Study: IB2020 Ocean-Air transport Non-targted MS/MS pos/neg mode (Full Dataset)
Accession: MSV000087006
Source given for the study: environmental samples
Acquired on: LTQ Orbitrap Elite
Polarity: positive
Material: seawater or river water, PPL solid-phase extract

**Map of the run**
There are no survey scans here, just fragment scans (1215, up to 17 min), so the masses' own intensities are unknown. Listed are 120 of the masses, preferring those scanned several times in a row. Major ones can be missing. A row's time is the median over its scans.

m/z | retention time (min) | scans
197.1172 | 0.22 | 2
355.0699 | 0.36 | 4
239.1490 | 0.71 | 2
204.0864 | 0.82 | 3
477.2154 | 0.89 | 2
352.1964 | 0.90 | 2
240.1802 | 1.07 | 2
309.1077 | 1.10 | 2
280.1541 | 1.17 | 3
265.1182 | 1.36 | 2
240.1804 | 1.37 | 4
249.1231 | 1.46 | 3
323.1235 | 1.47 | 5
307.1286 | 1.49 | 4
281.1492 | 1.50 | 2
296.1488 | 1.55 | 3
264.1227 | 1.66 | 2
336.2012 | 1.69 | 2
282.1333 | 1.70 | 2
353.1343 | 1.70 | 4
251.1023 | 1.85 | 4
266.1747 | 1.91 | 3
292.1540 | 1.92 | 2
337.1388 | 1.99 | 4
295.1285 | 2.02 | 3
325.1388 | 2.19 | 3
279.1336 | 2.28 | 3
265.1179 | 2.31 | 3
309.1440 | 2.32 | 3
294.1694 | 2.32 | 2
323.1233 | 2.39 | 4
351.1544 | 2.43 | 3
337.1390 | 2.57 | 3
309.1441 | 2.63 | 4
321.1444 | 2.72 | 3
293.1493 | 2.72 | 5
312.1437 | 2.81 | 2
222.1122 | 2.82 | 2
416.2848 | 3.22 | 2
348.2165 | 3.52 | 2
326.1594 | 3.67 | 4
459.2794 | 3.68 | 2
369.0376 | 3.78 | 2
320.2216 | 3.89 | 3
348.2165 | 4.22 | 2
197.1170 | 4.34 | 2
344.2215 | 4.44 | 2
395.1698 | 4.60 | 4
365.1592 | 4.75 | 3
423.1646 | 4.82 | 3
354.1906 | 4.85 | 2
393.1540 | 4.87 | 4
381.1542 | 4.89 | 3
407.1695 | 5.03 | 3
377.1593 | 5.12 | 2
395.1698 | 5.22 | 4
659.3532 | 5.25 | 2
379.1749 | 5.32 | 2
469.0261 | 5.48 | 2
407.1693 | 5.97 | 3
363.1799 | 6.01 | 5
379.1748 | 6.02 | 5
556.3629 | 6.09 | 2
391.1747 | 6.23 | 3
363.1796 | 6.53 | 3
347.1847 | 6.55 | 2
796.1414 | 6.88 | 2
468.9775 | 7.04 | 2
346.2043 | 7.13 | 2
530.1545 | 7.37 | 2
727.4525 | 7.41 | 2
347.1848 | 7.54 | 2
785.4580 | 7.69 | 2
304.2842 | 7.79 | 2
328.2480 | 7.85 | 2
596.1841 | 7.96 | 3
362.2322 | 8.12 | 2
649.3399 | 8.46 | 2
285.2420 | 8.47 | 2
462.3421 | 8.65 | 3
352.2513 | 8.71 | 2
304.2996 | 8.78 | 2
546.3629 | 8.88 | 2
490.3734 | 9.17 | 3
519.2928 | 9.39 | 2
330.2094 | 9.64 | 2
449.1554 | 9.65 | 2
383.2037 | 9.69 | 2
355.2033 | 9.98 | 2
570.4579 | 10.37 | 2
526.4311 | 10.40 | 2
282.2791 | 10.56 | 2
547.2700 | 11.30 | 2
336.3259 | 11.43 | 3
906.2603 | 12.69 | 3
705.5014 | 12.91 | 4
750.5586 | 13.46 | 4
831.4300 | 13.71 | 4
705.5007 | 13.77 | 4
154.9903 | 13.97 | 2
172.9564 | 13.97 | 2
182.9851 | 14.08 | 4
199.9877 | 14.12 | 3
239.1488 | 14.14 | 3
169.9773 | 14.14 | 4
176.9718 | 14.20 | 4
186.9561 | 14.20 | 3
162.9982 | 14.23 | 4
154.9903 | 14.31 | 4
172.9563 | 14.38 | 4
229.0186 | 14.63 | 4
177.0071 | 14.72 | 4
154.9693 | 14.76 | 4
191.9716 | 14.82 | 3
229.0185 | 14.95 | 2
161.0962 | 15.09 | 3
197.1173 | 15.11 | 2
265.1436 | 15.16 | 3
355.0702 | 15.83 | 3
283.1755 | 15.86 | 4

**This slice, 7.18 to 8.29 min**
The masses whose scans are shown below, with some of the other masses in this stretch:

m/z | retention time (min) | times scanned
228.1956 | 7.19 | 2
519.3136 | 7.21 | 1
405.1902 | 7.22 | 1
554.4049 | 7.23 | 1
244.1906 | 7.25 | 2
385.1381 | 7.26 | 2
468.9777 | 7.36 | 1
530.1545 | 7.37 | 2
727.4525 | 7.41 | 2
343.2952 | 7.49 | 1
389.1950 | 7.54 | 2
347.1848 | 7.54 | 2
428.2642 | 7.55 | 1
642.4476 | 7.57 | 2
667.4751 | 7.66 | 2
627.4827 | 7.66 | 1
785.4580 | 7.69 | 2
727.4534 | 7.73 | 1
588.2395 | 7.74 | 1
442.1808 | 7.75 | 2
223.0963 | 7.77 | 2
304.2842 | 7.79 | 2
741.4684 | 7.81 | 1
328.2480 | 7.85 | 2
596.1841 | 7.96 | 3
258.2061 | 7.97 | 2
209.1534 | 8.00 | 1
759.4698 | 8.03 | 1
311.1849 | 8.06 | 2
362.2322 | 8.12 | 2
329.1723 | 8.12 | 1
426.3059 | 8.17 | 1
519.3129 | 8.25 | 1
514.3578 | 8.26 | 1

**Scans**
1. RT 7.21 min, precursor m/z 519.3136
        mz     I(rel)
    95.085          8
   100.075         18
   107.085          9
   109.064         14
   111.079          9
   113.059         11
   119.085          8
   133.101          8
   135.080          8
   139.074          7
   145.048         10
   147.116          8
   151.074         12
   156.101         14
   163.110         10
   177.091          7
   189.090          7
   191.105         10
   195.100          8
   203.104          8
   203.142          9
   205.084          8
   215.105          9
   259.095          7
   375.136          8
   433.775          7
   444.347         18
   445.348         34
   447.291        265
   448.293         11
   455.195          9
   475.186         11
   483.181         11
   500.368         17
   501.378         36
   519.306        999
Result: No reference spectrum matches. No confident formula. Small ions: 156.101 C8H14NO2+, 100.075 C5H10NO+.

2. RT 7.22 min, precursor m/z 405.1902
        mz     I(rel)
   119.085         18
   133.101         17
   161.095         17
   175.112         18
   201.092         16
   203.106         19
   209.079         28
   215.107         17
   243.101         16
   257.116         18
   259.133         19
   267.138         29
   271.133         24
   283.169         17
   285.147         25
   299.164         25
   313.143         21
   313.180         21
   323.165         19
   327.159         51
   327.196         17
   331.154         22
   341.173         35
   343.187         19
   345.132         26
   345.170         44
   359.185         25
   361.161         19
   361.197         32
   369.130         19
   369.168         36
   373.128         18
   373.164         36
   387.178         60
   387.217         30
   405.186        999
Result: C22H29O7+; most likely C22H28O7 as [M+H]+. No structure assigned.
Peak assignments:
- 119.085 C9H11+
- 133.101 C10H13+
- 161.095 C11H13O+
- 175.112 C12H15O+
- 203.106 C13H15O2+
- 215.107 C14H15O2+
- 243.101 C15H15O3+
- 257.116 C16H17O3+
- 259.133 C16H19O3+
- 283.169 C19H23O2+
- 285.147 C18H21O3+
- 299.164 C19H23O3+
- 313.143 C19H21O4+ (C3H8O3 lost)
- 341.173 C21H25O4+ (CH2O2 + H2O lost)
- 345.132 C19H21O6+ (C3H8O lost)
- 369.168 C22H25O5+ (2 H2O lost)
- 387.178 C22H27O6+ (H2O lost)
- 405.186 C22H29O7+ precursor

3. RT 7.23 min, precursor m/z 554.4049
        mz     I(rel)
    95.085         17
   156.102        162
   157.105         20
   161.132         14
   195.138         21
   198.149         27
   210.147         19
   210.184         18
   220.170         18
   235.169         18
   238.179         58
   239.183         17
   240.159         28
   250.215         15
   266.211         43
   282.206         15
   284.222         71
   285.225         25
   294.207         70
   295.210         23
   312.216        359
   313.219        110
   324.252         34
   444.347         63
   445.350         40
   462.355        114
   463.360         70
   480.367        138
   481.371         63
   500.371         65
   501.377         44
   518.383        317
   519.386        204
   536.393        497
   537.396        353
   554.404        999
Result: C31H56NO7+; most likely C31H55NO7 as [M+H]+. No structure assigned.
Peak assignments:
- 156.102 C8H14NO2+
- 198.149 C11H20NO2+
- 238.179 C14H24NO2+
- 240.159 C13H22NO3+
- 266.211 C16H28NO2+
- 312.216 C17H30NO4+
- 324.252 C19H34NO3+
- 445.350 C25H49O6+
- 462.355 C28H48NO4+ (C3H8O3 lost)
- 463.360 C25H51O7+ (C6H5N lost)
- 480.367 C28H50NO5+ (C3H6O2 lost)
- 500.371 C31H50NO4+ (3 H2O lost)
- 501.377 C28H53O7+ (C3H3N lost)
- 518.383 C31H52NO5+ (2 H2O lost)
- 536.393 C31H54NO6+ (H2O lost)
- 554.404 C31H56NO7+ precursor

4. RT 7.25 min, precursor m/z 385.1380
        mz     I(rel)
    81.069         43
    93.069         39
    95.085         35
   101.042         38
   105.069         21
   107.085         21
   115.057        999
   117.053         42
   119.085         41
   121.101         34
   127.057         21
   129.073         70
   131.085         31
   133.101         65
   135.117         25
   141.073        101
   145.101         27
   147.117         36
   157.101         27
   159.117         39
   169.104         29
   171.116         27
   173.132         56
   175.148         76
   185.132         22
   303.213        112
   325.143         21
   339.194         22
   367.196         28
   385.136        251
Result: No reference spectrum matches. No confident formula. Small ions: 173.132 C13H17+, 133.101 C10H13+.

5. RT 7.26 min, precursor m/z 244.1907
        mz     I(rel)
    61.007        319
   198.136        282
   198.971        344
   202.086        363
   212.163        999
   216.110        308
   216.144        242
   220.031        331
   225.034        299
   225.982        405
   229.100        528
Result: Tentative composition C13H26NO3+.

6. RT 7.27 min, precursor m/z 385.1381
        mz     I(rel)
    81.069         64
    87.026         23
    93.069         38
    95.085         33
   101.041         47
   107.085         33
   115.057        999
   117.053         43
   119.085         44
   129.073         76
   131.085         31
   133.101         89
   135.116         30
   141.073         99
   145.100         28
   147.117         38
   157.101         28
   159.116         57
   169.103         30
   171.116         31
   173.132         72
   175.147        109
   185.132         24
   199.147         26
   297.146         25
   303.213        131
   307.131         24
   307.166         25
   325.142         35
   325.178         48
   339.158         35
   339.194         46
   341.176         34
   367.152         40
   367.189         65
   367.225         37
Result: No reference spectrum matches. Tentative formulas, best first: C23H26ClOS+ 0.09. Small ions: 173.132 C13H17+, 159.116 C12H15+, 133.101 C10H13+, 81.069 C6H9+.

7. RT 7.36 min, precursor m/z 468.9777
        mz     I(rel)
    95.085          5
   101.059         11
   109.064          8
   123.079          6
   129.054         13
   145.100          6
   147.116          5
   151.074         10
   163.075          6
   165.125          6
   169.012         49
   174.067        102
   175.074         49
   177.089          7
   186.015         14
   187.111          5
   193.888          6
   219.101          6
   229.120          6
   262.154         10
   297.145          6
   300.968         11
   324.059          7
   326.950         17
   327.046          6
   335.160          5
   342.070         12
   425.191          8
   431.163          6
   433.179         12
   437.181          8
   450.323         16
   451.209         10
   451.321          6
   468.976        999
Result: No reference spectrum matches. No confident formula. Small ions: 147.116 C11H15+, 129.054 C6H9O3+, 109.064 C7H9O+, 101.059 C5H9O2+, 95.085 C7H11+.

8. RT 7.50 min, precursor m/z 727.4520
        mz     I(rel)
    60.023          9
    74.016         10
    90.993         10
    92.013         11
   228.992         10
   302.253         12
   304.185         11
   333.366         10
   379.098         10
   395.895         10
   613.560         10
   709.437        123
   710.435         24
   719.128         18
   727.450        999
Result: C41H63N2O9+; most likely C41H62N2O9 as [M+H]+. No structure assigned. A better scan would help confirm this.
Peak assignments:
- 709.437 C41H61N2O8+ (H2O lost)
- 727.450 C41H63N2O9+ precursor

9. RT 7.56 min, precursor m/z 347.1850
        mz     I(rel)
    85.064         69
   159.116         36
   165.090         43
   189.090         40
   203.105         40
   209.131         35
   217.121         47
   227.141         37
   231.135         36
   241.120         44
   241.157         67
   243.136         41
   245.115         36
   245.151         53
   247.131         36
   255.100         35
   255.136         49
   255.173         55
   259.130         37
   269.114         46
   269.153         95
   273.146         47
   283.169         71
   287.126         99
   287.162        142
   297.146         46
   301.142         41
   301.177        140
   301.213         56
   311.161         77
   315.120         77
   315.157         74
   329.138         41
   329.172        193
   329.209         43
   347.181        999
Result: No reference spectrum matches. No confident formula. Mass differences fit H2O to 329.172, 2 H2O to 311.161, CH2O2 to 301.177, C2H4O2 to 287.162. Small ions: 85.064 C5H9O+.

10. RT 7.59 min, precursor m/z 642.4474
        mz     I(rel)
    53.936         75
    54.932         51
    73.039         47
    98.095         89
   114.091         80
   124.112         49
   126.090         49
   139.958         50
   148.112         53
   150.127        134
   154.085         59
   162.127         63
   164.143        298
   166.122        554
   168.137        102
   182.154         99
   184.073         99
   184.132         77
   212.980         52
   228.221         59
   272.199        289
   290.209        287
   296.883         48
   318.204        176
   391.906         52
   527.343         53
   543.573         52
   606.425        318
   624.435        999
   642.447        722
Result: Tentative composition C37H60N3O6+.
Peak assignments:
- 73.039 C2H5N2O+
- 98.095 C6H12N+
- 114.091 C6H12NO+
- 124.112 C8H14N+
- 126.090 C7H12NO+
- 148.112 C10H14N+
- 150.127 C10H16N+
- 154.085 C8H12NO2+
- 162.127 C11H16N+
- 164.143 C11H18N+
- 166.122 C10H16NO+
- 168.137 C10H18NO+
- 182.154 C11H20NO+
- 184.132 C10H18NO2+
- 272.199 C18H26NO+
- 290.209 C18H28NO2+
- 318.204 C19H28NO3+
- 606.425 C37H56N3O4+ (2 H2O lost)
- 624.435 C37H58N3O5+ (H2O lost)
- 642.447 C37H60N3O6+ precursor

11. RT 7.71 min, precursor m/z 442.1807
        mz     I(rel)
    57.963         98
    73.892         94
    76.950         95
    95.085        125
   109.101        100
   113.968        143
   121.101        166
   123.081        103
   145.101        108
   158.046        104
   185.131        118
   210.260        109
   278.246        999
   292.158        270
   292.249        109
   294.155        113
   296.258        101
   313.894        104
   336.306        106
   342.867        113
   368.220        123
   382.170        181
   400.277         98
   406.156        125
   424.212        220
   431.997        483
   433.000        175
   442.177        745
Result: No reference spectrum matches. No confident formula. Small ions: 121.101 C9H13+, 109.101 C8H13+, 95.085 C7H11+.

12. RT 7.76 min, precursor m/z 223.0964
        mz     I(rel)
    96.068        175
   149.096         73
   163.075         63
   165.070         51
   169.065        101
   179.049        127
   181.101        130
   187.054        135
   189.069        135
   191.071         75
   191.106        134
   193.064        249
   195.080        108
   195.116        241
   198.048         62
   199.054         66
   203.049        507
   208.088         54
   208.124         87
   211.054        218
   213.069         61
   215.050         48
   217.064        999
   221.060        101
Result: Ion formula C12H15O4+; adduct and structure open. A better scan would help confirm this.

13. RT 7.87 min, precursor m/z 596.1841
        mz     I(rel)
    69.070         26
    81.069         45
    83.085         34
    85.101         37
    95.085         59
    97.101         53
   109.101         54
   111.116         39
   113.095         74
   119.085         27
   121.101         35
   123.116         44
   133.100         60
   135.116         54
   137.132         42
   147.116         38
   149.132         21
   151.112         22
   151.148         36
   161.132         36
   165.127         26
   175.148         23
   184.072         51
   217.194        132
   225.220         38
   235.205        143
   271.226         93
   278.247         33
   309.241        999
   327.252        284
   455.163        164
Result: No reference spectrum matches. No confident formula. Mass differences fit C2H8NO4P to 455.163. Small ions: 135.116 C10H15+, 133.100 C10H13+, 113.095 C7H13O+, 109.101 C8H13+, 97.101 C7H13+, 95.085 C7H11+.

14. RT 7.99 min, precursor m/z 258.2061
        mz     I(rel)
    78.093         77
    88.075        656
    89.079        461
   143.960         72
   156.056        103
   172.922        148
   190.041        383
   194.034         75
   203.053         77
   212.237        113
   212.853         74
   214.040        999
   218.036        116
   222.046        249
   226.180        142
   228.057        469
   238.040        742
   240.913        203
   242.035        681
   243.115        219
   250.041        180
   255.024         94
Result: Ion formula C14H28NO3+; adduct and structure open. A better scan would help confirm this.

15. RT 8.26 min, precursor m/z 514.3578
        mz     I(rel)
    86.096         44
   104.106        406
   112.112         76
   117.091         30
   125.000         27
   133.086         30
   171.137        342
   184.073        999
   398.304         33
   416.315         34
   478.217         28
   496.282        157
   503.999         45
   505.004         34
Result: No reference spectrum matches. No confident formula. Small ions: 171.137 C10H19O2+, 112.112 C7H14N+, 104.106 C5H14NO+.

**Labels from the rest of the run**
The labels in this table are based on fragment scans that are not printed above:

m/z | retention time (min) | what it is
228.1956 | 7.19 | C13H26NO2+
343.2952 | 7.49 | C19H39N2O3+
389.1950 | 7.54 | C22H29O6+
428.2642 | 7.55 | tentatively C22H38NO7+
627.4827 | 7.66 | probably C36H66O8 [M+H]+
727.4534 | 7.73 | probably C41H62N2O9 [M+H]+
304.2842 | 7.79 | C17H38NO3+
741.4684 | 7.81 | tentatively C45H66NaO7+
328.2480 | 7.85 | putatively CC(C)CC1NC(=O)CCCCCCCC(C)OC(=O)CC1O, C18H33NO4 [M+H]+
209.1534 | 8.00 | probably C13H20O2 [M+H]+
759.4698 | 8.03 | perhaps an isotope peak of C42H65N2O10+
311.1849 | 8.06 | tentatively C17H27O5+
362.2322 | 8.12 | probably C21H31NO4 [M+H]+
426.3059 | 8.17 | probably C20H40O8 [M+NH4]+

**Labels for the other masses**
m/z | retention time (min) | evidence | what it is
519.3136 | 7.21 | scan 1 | no label
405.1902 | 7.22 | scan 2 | probably C22H28O7 [M+H]+
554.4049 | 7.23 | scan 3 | probably C31H55NO7 [M+H]+
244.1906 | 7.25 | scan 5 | tentatively C13H26NO3+
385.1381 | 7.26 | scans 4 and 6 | no label
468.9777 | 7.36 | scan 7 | no label
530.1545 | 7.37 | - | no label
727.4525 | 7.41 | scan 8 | probably C41H62N2O9 [M+H]+
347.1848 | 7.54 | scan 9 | no label
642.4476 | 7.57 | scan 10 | tentatively C37H60N3O6+
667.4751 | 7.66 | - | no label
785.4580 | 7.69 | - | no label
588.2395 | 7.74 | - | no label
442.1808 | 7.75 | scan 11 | no label
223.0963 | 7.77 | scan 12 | probably C12H15O4+
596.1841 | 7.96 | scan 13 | no label
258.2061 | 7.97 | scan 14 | probably C14H28NO3+
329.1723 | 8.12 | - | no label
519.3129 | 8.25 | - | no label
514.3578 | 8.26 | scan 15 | no label